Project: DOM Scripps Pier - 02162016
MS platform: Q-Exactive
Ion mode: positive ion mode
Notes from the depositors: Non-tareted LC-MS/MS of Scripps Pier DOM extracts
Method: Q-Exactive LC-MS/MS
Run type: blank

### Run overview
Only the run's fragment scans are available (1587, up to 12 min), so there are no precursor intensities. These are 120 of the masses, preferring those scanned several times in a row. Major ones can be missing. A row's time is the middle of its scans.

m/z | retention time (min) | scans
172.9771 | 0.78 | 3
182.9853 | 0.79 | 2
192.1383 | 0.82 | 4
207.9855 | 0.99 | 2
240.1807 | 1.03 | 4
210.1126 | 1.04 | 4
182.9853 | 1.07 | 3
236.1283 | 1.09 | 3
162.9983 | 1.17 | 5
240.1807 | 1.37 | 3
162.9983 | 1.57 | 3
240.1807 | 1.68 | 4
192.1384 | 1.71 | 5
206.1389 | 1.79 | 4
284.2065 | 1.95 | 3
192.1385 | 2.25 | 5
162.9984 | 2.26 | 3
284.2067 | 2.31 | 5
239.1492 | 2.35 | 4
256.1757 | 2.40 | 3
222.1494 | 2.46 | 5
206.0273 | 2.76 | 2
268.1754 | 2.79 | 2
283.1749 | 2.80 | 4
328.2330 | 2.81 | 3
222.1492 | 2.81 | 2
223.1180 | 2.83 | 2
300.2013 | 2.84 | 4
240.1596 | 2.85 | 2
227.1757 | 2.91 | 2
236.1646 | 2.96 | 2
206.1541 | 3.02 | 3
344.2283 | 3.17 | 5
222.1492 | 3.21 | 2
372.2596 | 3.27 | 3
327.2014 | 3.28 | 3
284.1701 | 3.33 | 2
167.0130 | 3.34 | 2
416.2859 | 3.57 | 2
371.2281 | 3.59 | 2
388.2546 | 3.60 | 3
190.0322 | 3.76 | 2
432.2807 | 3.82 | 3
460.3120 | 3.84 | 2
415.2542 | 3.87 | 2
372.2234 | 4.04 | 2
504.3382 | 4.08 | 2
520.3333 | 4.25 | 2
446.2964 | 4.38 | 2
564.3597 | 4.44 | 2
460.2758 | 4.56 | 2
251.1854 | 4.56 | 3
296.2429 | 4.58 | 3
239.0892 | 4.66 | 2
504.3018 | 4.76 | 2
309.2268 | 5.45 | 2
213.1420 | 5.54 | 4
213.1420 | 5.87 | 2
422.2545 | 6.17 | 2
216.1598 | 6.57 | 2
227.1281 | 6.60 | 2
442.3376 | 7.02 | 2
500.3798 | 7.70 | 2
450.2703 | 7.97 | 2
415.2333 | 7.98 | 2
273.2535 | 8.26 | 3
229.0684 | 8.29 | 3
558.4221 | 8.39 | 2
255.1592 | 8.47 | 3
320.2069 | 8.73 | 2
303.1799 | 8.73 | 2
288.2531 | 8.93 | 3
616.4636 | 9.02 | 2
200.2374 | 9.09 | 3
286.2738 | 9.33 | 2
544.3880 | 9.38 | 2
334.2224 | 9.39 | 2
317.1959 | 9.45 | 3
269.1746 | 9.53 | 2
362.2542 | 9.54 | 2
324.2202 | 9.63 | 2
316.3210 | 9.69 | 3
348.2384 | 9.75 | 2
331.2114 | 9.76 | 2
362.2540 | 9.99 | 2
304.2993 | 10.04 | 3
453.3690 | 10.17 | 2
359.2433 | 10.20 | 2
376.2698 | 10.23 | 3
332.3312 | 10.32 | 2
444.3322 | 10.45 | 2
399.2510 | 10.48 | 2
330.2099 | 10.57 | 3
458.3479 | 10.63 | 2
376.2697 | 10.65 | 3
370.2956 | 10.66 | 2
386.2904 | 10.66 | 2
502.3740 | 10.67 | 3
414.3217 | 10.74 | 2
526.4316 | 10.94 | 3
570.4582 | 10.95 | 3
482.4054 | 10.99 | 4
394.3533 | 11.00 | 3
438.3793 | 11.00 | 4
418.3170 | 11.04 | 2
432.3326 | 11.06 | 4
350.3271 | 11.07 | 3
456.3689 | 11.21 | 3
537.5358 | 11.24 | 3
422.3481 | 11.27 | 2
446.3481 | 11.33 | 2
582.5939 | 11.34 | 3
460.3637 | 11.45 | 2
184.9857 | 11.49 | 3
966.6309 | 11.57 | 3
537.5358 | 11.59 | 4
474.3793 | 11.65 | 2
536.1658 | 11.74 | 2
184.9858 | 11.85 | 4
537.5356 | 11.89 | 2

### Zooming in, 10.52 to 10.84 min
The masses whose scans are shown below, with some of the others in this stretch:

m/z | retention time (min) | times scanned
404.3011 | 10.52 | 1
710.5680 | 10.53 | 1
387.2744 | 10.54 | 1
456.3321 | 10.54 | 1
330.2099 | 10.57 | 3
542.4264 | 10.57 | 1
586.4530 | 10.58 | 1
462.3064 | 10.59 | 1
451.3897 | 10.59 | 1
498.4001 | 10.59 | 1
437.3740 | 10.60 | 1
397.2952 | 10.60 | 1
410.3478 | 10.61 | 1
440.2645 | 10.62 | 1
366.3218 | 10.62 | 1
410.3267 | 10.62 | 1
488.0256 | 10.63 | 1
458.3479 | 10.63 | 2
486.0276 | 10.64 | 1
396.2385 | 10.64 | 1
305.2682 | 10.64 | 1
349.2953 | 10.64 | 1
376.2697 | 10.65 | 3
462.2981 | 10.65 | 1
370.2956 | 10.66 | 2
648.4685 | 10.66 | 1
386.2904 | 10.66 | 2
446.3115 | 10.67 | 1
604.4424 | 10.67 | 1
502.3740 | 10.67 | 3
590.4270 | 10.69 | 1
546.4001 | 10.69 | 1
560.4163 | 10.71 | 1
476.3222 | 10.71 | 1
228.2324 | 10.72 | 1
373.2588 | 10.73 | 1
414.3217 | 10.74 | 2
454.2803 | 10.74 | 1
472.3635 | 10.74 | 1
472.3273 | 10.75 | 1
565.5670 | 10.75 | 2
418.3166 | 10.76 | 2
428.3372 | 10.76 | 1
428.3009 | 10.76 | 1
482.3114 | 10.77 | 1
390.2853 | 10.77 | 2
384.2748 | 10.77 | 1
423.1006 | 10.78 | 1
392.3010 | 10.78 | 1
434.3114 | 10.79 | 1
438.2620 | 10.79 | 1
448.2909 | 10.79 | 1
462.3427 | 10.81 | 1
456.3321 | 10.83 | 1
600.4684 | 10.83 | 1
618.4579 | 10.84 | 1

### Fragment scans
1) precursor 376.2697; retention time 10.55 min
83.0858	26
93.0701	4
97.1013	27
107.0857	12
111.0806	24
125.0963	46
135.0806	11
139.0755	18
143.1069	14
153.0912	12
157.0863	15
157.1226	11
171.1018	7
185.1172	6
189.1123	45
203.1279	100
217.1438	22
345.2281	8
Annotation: C19H38NO6+; most likely C19H34O6 as [M+NH4]+. No structure assigned. Estimated probability 0.88.
Annotated peaks:
  345.2281 C18H33O6+ (loss of CH5N)
  217.1438 C11H21O4+
  203.1279 C10H19O4+
  189.1123 C9H17O4+
  185.1172 C10H17O3+
  171.1018 C9H15O3+
  157.1226 C9H17O2+
  157.0863 C8H13O3+
  153.0912 C9H13O2+
  143.1069 C8H15O2+
  139.0755 C8H11O2+
  135.0806 C9H11O+
  125.0963 C8H13O+
  111.0806 C7H11O+
  107.0857 C8H11+
  97.1013 C7H13+
  93.0701 C7H9+
  83.0858 C6H11+

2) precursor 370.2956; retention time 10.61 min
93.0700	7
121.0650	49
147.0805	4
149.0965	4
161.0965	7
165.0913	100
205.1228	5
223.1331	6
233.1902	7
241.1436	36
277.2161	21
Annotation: C21H40NO4+; most likely C21H36O4 as [M+NH4]+. No structure assigned. Estimated probability 0.99. Likely class: Benzene and substituted derivatives.
Annotated peaks:
  277.2161 C18H29O2+
  241.1436 C13H21O4+
  165.0913 C10H13O2+
  161.0965 C11H13O+
  149.0965 C10H13O+
  147.0805 C10H11O+
  121.0650 C8H9O+
  93.0700 C7H9+

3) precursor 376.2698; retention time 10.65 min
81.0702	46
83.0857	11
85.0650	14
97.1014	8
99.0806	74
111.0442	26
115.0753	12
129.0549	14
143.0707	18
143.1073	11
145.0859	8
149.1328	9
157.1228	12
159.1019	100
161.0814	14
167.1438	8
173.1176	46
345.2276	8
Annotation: C19H38NO6+; most likely C19H34O6 as [M+NH4]+. No structure assigned. Estimated probability 0.83.
Annotated peaks:
  345.2276 C18H33O6+ (loss of CH5N)
  173.1176 C9H17O3+
  167.1438 C11H19O+
  161.0814 C7H13O4+
  159.1019 C8H15O3+
  157.1228 C9H17O2+
  149.1328 C11H17+
  145.0859 C7H13O3+
  143.1073 C8H15O2+
  143.0707 C7H11O3+
  129.0549 C6H9O3+
  115.0753 C6H11O2+
  111.0442 C6H7O2+
  99.0806 C6H11O+
  97.1014 C7H13+
  85.0650 C5H9O+
  83.0857 C6H11+
  81.0702 C6H9+

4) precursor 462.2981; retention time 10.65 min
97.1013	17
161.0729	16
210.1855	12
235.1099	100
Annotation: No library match. Formula candidates: C23H45NO6P+, score 0.87. Top candidate: [M+H]+ of C23H44NO6P. Assuming C23H45NO6P+: fragment formulas: 235.1099 C10H20O4P+, 210.1855 C13H24NO+, 97.1013 C7H13+.

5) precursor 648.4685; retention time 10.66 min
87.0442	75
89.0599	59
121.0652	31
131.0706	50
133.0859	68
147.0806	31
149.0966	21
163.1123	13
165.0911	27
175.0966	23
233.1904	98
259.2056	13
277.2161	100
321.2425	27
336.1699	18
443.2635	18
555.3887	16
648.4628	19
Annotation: C34H66NO10+; most likely C34H62O10 as [M+NH4]+. No structure assigned. Estimated probability 0.92.
Annotated peaks:
  648.4628 C34H66NO10+ precursor
  555.3887 C31H55O8+
  321.2425 C20H33O3+
  277.2161 C18H29O2+
  259.2056 C18H27O+
  233.1904 C16H25O+
  175.0966 C8H15O4+
  165.0911 C10H13O2+
  163.1123 C11H15O+
  149.0966 C10H13O+
  147.0806 C10H11O+
  131.0706 C6H11O3+
  121.0652 C8H9O+
  87.0442 C4H7O2+

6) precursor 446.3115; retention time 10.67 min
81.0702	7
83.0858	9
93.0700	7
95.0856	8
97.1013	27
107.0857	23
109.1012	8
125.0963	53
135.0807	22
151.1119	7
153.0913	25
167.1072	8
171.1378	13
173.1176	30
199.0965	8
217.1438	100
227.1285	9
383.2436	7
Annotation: Tentative composition C23H44NO7+. Estimated probability 0.84.
Annotated peaks:
  383.2436 C21H35O6+
  227.1285 C12H19O4+
  217.1438 C11H21O4+
  199.0965 C10H15O4+
  173.1176 C9H17O3+
  171.1378 C10H19O2+
  167.1072 C10H15O2+
  153.0913 C9H13O2+
  151.1119 C10H15O+
  135.0807 C9H11O+
  125.0963 C8H13O+
  109.1012 C8H13+
  107.0857 C8H11+
  97.1013 C7H13+
  95.0856 C7H11+
  93.0700 C7H9+
  83.0858 C6H11+
  81.0702 C6H9+

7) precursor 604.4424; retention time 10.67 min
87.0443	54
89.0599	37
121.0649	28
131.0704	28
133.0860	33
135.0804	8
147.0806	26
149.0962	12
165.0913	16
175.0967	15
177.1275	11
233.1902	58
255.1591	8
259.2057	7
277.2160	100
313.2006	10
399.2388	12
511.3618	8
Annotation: C32H62NO9+; most likely C32H58O9 as [M+NH4]+. No structure assigned. Estimated probability 0.99.
Annotated peaks:
  511.3618 C29H51O7+
  313.2006 C17H29O5+
  277.2160 C18H29O2+
  259.2057 C18H27O+
  255.1591 C14H23O4+
  233.1902 C16H25O+
  177.1275 C12H17O+
  175.0967 C8H15O4+
  165.0913 C10H13O2+
  149.0962 C10H13O+
  147.0806 C10H11O+
  135.0804 C9H11O+
  131.0704 C6H11O3+
  121.0649 C8H9O+
  87.0443 C4H7O2+

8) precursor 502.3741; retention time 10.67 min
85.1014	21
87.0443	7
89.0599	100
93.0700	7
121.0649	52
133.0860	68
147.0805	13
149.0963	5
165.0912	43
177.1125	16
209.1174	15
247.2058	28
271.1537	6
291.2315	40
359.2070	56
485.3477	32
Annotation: C27H52NO7+; most likely C27H48O7 as [M+NH4]+. No structure assigned. Estimated probability 1.00. Likely class: Benzene and substituted derivatives.
Annotated peaks:
  485.3477 C27H49O7+ (loss of NH3)
  359.2070 C18H31O7+
  271.1537 C14H23O5+
  247.2058 C17H27O+
  209.1174 C12H17O3+
  165.0912 C10H13O2+
  149.0963 C10H13O+
  147.0805 C10H11O+
  121.0649 C8H9O+
  93.0700 C7H9+
  87.0443 C4H7O2+
  85.1014 C6H13+
Chance of each structure for C27H48O7 [M+NH4]+:
  CCCCCCC(C)(C)c1ccc(OCCOCCOCCOCCOCCOCCO)cc1, p=21%
  CCCCCCCCCc1ccc(OCCOCCOCCOCCOCCOCCO)cc1, p=14%
  not listed, p=65%

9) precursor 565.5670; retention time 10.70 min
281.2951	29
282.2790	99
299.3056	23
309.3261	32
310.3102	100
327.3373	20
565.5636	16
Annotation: Likely N-[2-(hexadecanoylamino)ethyl]octadecanamide, CCCCCCCCCCCCCCCCCC(=O)NCCNC(=O)CCCCCCCCCCCCCCC or a close isomer (C36H72N2O2, [M+H]+). Estimated probability 0.73.
Annotated peaks:
  565.5636 C36H73N2O2+ precursor
  327.3373 C20H43N2O+
  310.3102 C20H40NO+
  309.3261 C20H41N2+
  299.3056 C18H39N2O+
  282.2790 C18H36NO+
  281.2951 C18H37N2+

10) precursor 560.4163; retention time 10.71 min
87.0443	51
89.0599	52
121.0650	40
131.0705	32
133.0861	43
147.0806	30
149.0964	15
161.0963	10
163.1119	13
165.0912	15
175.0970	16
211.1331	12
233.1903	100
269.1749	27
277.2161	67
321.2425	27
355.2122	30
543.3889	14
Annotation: Ion formula C30H58NO8+; adduct and structure open. Estimated probability 0.99.
Annotated peaks:
  543.3889 C30H55O8+ (loss of NH3)
  277.2161 C18H29O2+
  269.1749 C15H25O4+
  233.1903 C16H25O+
  211.1331 C12H19O3+
  175.0970 C8H15O4+
  165.0912 C10H13O2+
  163.1119 C11H15O+
  161.0963 C11H13O+
  149.0964 C10H13O+
  147.0806 C10H11O+
  131.0705 C6H11O3+
  121.0650 C8H9O+
  87.0443 C4H7O2+

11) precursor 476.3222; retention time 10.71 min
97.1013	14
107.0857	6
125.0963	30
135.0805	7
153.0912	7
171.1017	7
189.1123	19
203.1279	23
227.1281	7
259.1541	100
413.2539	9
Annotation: [M+NH4]+ of C24H42O8; a weak lead is 9-[2-(9-butoxy-9-oxononanoyl)oxyethoxy]-9-oxononanoic acid, CCCCOC(=O)CCCCCCCC(=O)OCCOC(=O)CCCCCCCC(=O)O or something close to it. Estimated probability 0.51.
Annotated peaks:
  413.2539 C22H37O7+
  259.1541 C13H23O5+
  227.1281 C12H19O4+
  203.1279 C10H19O4+
  189.1123 C9H17O4+
  171.1017 C9H15O3+
  153.0912 C9H13O2+
  135.0805 C9H11O+
  125.0963 C8H13O+
  107.0857 C8H11+
  97.1013 C7H13+

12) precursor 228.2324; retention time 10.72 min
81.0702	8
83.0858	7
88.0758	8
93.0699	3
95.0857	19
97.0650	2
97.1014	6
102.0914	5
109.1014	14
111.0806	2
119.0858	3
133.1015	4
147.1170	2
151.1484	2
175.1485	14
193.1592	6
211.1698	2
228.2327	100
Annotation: C14H30NO+; most likely C14H29NO as [M+H]+. No structure assigned. Estimated probability 0.94.
Annotated peaks:
  228.2327 C14H30NO+ precursor
  151.1484 C11H19+
  111.0806 C7H11O+
  109.1014 C8H13+
  102.0914 C5H12NO+
  97.1014 C7H13+
  97.0650 C6H9O+
  95.0857 C7H11+
  93.0699 C7H9+
  88.0758 C4H10NO+
  83.0858 C6H11+
  81.0702 C6H9+
Chance of each structure for C14H29NO [M+H]+:
  Tetradecanamide, CCCCCCCCCCCCCC(N)=O, p=17%
  NN-Dimethyllauramide, CCCCCCCCCCCC(=O)N(C)C, p=4%
  not listed, p=79%

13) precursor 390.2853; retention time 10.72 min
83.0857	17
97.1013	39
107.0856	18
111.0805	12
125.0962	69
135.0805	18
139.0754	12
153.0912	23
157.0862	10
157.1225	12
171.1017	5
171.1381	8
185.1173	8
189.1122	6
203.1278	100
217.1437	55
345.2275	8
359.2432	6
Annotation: C20H40NO6+; most likely C20H36O6 as [M+NH4]+. No structure assigned. Estimated probability 0.96. Likely class: Fatty Acyls.
Annotated peaks:
  359.2432 C19H35O6+ (loss of CH5N)
  345.2275 C18H33O6+ (loss of C2H7N)
  217.1437 C11H21O4+
  203.1278 C10H19O4+
  189.1122 C9H17O4+
  185.1173 C10H17O3+
  171.1381 C10H19O2+
  171.1017 C9H15O3+
  157.1225 C9H17O2+
  157.0862 C8H13O3+
  153.0912 C9H13O2+
  139.0754 C8H11O2+
  135.0805 C9H11O+
  125.0962 C8H13O+
  111.0805 C7H11O+
  107.0856 C8H11+
  97.1013 C7H13+
  83.0857 C6H11+

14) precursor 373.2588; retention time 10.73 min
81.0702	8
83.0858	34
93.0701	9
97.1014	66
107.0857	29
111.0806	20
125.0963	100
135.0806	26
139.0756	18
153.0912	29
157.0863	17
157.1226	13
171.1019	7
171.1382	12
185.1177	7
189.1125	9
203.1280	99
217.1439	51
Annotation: Comes out with scan 13, and together they fit one molecule, C20H36O6, as [M+NH4]+ there and [M+H]+ here. The ion is then C20H37O6+.
Annotated peaks:
  217.1439 C11H21O4+
  203.1280 C10H19O4+
  189.1125 C9H17O4+
  185.1177 C10H17O3+
  171.1382 C10H19O2+
  171.1019 C9H15O3+
  157.1226 C9H17O2+
  157.0863 C8H13O3+
  153.0912 C9H13O2+
  139.0756 C8H11O2+
  135.0806 C9H11O+
  125.0963 C8H13O+
  111.0806 C7H11O+
  107.0857 C8H11+
  97.1014 C7H13+
  93.0701 C7H9+
  83.0858 C6H11+
  81.0702 C6H9+

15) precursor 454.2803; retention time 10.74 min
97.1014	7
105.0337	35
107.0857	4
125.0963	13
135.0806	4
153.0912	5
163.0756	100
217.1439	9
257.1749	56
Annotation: Ion formula C24H40NO7+; adduct and structure open. Estimated probability 1.00.
Annotated peaks:
  257.1749 C14H25O4+
  217.1439 C11H21O4+
  163.0756 C10H11O2+
  153.0912 C9H13O2+
  135.0806 C9H11O+
  125.0963 C8H13O+
  107.0857 C8H11+
  105.0337 C7H5O+
  97.1014 C7H13+

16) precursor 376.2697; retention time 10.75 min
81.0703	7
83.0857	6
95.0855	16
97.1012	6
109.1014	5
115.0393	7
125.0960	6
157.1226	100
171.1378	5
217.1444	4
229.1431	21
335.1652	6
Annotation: Tentative composition C19H38NO6+. Estimated probability 0.79.
Annotated peaks:
  229.1431 C12H21O4+
  217.1444 C11H21O4+
  171.1378 C10H19O2+
  157.1226 C9H17O2+
  125.0960 C8H13O+
  115.0393 C5H7O3+
  109.1014 C8H13+
  97.1012 C7H13+
  95.0855 C7H11+
  83.0857 C6H11+
  81.0703 C6H9+

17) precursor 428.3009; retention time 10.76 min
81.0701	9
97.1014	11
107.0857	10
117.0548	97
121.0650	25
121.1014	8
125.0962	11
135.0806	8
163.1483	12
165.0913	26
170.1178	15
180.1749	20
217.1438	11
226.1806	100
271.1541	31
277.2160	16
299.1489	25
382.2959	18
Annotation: Ion formula C23H42NO6+; adduct and structure open. Estimated probability 0.97.
Annotated peaks:
  382.2959 C22H40NO4+ (loss of CH2O2)
  299.1489 C15H23O6+
  277.2160 C18H29O2+
  271.1541 C14H23O5+
  226.1806 C13H24NO2+
  217.1438 C11H21O4+
  180.1749 C12H22N+
  170.1178 C9H16NO2+
  165.0913 C10H13O2+
  163.1483 C12H19+
  135.0806 C9H11O+
  125.0962 C8H13O+
  121.1014 C9H13+
  121.0650 C8H9O+
  117.0548 C5H9O3+
  107.0857 C8H11+
  97.1014 C7H13+
  81.0701 C6H9+

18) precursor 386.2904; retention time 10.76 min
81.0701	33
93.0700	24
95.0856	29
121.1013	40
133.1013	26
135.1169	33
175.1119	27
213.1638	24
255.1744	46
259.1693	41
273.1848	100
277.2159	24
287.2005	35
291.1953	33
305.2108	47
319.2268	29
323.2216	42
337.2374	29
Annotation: Tentative composition C21H40NO5+. Estimated probability 0.77.
Annotated peaks:
  337.2374 C20H33O4+
  323.2216 C19H31O4+
  319.2268 C20H31O3+
  305.2108 C19H29O3+
  291.1953 C18H27O3+
  287.2005 C19H27O2+
  277.2159 C18H29O2+
  273.1848 C18H25O2+
  255.1744 C18H23O+
  175.1119 C12H15O+
  135.1169 C10H15+
  133.1013 C10H13+
  121.1013 C9H13+
  95.0856 C7H11+
  93.0700 C7H9+
  81.0701 C6H9+

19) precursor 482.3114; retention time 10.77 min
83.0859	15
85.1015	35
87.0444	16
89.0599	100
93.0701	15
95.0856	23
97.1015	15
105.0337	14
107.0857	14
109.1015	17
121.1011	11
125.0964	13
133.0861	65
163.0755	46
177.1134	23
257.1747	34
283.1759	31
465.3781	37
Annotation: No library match. Formula candidates: C26H44NO7+, score 0.65. Assuming C26H44NO7+: fragment formulas: 283.1759 C12H27O7+, 257.1747 C14H25O4+, 163.0755 C10H11O2+, 125.0964 C8H13O+, 121.1011 C9H13+, 109.1015 C8H13+, 107.0857 C8H11+, 105.0337 C7H5O+, 97.1015 C7H13+, 95.0856 C7H11+, 93.0701 C7H9+, 87.0444 C4H7O2+, 85.1015 C6H13+, 83.0859 C6H11+.

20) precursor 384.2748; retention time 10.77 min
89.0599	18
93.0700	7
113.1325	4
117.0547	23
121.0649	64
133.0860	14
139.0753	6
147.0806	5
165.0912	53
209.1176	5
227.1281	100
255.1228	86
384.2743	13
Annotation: Ion formula C21H38NO5+; adduct and structure open. Estimated probability 0.99.
Annotated peaks:
  384.2743 C21H38NO5+ precursor
  255.1228 C13H19O5+
  227.1281 C12H19O4+
  209.1176 C12H17O3+
  165.0912 C10H13O2+
  147.0806 C10H11O+
  139.0753 C8H11O2+
  121.0649 C8H9O+
  117.0547 C5H9O3+
  113.1325 C8H17+
  93.0700 C7H9+

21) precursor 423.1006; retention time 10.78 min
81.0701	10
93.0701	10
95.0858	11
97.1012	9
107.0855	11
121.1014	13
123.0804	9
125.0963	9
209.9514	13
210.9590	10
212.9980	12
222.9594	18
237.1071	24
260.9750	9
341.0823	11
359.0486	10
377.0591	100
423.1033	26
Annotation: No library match. No confident formula. Losses from the precursor: C2H6O to 377.0591. Fragments with one fitting formula: 125.0963 C8H13O+, 123.0804 C8H11O+, 121.1014 C9H13+, 107.0855 C8H11+, 97.1012 C7H13+, 95.0858 C7H11+, 93.0701 C7H9+, 81.0701 C6H9+.

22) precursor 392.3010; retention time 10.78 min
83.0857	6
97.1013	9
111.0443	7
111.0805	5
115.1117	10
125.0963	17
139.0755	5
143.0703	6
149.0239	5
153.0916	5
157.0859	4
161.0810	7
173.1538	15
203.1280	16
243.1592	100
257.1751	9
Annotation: C20H42NO6+; most likely C20H38O6 as [M+NH4]+. No structure assigned. Some main peaks are unassigned, so the spectrum may be mixed.

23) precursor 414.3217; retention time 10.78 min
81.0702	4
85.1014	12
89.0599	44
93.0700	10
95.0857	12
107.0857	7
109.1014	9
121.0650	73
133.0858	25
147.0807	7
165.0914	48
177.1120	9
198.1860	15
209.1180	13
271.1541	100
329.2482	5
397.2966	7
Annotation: C23H44NO5+; most likely C23H40O5 as [M+NH4]+. No structure assigned. Estimated probability 0.97.
Annotated peaks:
  397.2966 C23H41O5+ (loss of NH3)
  329.2482 C22H33O2+
  271.1541 C14H23O5+
  209.1180 C12H17O3+
  198.1860 C12H24NO+
  165.0914 C10H13O2+
  147.0807 C10H11O+
  121.0650 C8H9O+
  109.1014 C8H13+
  107.0857 C8H11+
  95.0857 C7H11+
  93.0700 C7H9+
  85.1014 C6H13+
  81.0702 C6H9+

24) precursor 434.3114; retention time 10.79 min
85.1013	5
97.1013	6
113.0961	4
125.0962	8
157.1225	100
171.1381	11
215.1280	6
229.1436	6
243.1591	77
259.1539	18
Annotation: Ion formula C22H44NO7+; adduct and structure open. Estimated probability 0.96.
Annotated peaks:
  259.1539 C13H23O5+
  243.1591 C13H23O4+
  229.1436 C12H21O4+
  215.1280 C11H19O4+
  171.1381 C10H19O2+
  157.1225 C9H17O2+
  125.0962 C8H13O+
  113.0961 C7H13O+
  97.1013 C7H13+
  85.1013 C6H13+

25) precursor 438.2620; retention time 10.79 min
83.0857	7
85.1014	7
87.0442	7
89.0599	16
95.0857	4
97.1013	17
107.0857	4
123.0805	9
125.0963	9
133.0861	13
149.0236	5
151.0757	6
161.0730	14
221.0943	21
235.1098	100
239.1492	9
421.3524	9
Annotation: Tentative composition C25H37NNaO4+. The call may need more than this one scan. Estimated probability 0.60.
Annotated peaks:
  235.1098 C15H16NaO+
  221.0943 C14H14NaO+
  151.0757 C9H11O2+
  149.0236 C8H5O3+
  125.0963 C8H13O+
  123.0805 C8H11O+
  107.0857 C8H11+
  97.1013 C7H13+
  95.0857 C7H11+
  87.0442 C4H7O2+
  85.1014 C6H13+
  83.0857 C6H11+

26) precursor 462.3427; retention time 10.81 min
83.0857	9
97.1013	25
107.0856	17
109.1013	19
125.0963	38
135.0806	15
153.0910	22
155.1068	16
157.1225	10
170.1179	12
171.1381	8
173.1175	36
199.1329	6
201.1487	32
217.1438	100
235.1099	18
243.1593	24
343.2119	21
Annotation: Tentative composition C24H48NO7+. Estimated probability 0.88.
Annotated peaks:
  243.1593 C13H23O4+
  217.1438 C11H21O4+
  201.1487 C11H21O3+
  199.1329 C11H19O3+
  173.1175 C9H17O3+
  171.1381 C10H19O2+
  170.1179 C9H16NO2+
  157.1225 C9H17O2+
  155.1068 C9H15O2+
  153.0910 C9H13O2+
  135.0806 C9H11O+
  125.0963 C8H13O+
  109.1013 C8H13+
  107.0856 C8H11+
  97.1013 C7H13+
  83.0857 C6H11+

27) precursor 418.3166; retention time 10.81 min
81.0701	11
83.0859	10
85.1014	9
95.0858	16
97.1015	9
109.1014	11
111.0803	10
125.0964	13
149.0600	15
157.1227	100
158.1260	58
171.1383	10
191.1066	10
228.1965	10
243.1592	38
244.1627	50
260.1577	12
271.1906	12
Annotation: Tentative composition C22H44NO6+. Estimated probability 0.60.
Annotated peaks:
  271.1906 C15H27O4+
  243.1592 C13H23O4+
  228.1965 C13H26NO2+
  191.1066 C12H15O2+
  171.1383 C10H19O2+
  157.1227 C9H17O2+
  149.0600 C9H9O2+
  125.0964 C8H13O+
  111.0803 C7H11O+
  109.1014 C8H13+
  97.1015 C7H13+
  95.0858 C7H11+
  85.1014 C6H13+
  83.0859 C6H11+
  81.0701 C6H9+

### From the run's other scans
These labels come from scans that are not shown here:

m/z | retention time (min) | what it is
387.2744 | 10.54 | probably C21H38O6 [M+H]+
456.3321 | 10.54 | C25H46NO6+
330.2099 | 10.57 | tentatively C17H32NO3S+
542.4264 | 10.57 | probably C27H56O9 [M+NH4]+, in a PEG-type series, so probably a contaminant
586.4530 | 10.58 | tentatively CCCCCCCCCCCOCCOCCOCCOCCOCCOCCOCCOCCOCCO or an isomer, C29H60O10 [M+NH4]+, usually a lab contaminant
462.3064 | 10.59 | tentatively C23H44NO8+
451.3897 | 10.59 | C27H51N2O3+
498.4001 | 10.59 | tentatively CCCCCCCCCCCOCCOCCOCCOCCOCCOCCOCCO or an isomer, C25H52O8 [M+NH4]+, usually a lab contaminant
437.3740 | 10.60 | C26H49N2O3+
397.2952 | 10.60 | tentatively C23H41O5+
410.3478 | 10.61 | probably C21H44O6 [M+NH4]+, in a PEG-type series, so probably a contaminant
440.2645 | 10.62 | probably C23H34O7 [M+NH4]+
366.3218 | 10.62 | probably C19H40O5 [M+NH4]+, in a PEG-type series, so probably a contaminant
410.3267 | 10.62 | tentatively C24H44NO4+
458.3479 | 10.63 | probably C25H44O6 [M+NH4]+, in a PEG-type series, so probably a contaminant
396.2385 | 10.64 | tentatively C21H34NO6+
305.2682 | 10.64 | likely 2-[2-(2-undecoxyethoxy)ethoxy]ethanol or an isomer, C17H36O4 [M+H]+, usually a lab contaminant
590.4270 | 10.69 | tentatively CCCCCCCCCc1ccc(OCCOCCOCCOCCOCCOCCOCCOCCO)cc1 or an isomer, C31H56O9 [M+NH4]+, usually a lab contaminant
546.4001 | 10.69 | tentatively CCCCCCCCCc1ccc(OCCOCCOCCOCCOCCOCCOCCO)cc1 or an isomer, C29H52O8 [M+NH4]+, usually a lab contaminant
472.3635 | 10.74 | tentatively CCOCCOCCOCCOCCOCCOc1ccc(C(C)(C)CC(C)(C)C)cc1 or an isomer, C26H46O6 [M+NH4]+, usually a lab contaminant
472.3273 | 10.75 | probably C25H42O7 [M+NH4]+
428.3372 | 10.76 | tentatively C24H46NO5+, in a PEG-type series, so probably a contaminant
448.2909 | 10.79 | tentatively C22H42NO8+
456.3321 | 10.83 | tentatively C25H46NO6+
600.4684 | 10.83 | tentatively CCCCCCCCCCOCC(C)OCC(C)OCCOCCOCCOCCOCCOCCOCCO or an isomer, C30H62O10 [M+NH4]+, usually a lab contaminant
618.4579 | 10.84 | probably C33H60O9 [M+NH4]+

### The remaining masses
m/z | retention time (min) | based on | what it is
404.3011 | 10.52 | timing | probably [M+NH4]+ of the molecule that gives 387.2744 (C21H38O6)
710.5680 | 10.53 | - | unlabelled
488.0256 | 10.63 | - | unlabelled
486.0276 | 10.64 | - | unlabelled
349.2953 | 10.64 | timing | probably [M+H]+ of the molecule that gives 366.3218 (C19H40O5), in a PEG-type series, so probably a contaminant
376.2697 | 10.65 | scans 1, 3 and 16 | probably C19H34O6 [M+NH4]+
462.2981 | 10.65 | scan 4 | unlabelled
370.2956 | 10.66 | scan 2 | probably C21H36O4 [M+NH4]+, in a PEG-type series, so probably a contaminant
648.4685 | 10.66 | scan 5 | probably C34H62O10 [M+NH4]+, in a PEG-type series, so probably a contaminant
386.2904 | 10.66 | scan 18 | tentatively C21H40NO5+
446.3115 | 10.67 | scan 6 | tentatively C23H44NO7+
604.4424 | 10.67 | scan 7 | probably C32H58O9 [M+NH4]+, in a PEG-type series, so probably a contaminant
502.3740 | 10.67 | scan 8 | probably C27H48O7 [M+NH4]+, in a PEG-type series, so probably a contaminant
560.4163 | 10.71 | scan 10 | C30H58NO8+, in a PEG-type series, so probably a contaminant
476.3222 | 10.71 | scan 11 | tentatively 9-[2-(9-butoxy-9-oxononanoyl)oxyethoxy]-9-oxononanoic acid or an isomer, C24H42O8 [M+NH4]+
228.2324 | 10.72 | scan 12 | probably C14H29NO [M+H]+
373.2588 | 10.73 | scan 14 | probably C20H36O6 [M+H]+
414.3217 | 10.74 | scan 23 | probably C23H40O5 [M+NH4]+, in a PEG-type series, so probably a contaminant
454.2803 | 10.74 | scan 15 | C24H40NO7+
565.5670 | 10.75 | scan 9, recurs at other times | likely N-[2-(hexadecanoylamino)ethyl]octadecanamide or an isomer, C36H72N2O2 [M+H]+, usually a lab contaminant (perhaps background, or a peak's tail)
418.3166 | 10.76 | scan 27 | tentatively C22H44NO6+
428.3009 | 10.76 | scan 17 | C23H42NO6+
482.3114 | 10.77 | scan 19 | unlabelled
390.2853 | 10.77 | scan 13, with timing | probably [M+NH4]+ of the molecule that gives 373.2588 (C20H36O6)
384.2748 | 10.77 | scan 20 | C21H38NO5+
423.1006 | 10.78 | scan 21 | unlabelled
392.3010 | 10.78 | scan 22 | probably C20H38O6 [M+NH4]+ (the spectrum may be mixed)
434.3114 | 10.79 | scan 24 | C22H44NO7+
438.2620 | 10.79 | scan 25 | tentatively C25H37NNaO4+
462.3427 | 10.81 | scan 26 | tentatively C24H48NO7+

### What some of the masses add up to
- At 10.54 min, 2 masses probably come from one molecule, C21H38O6: 387.2744 [M+H]+ and 404.3011 [M+NH4]+.
- At 10.62 min, 2 masses probably come from one molecule, C19H40O5, in a PEG-type series, so probably a contaminant: 366.3218 [M+NH4]+ and 349.2953 [M+H]+.
- At 10.73 min, 2 masses probably come from one molecule, C20H36O6: 373.2588 [M+H]+ and 390.2853 [M+NH4]+.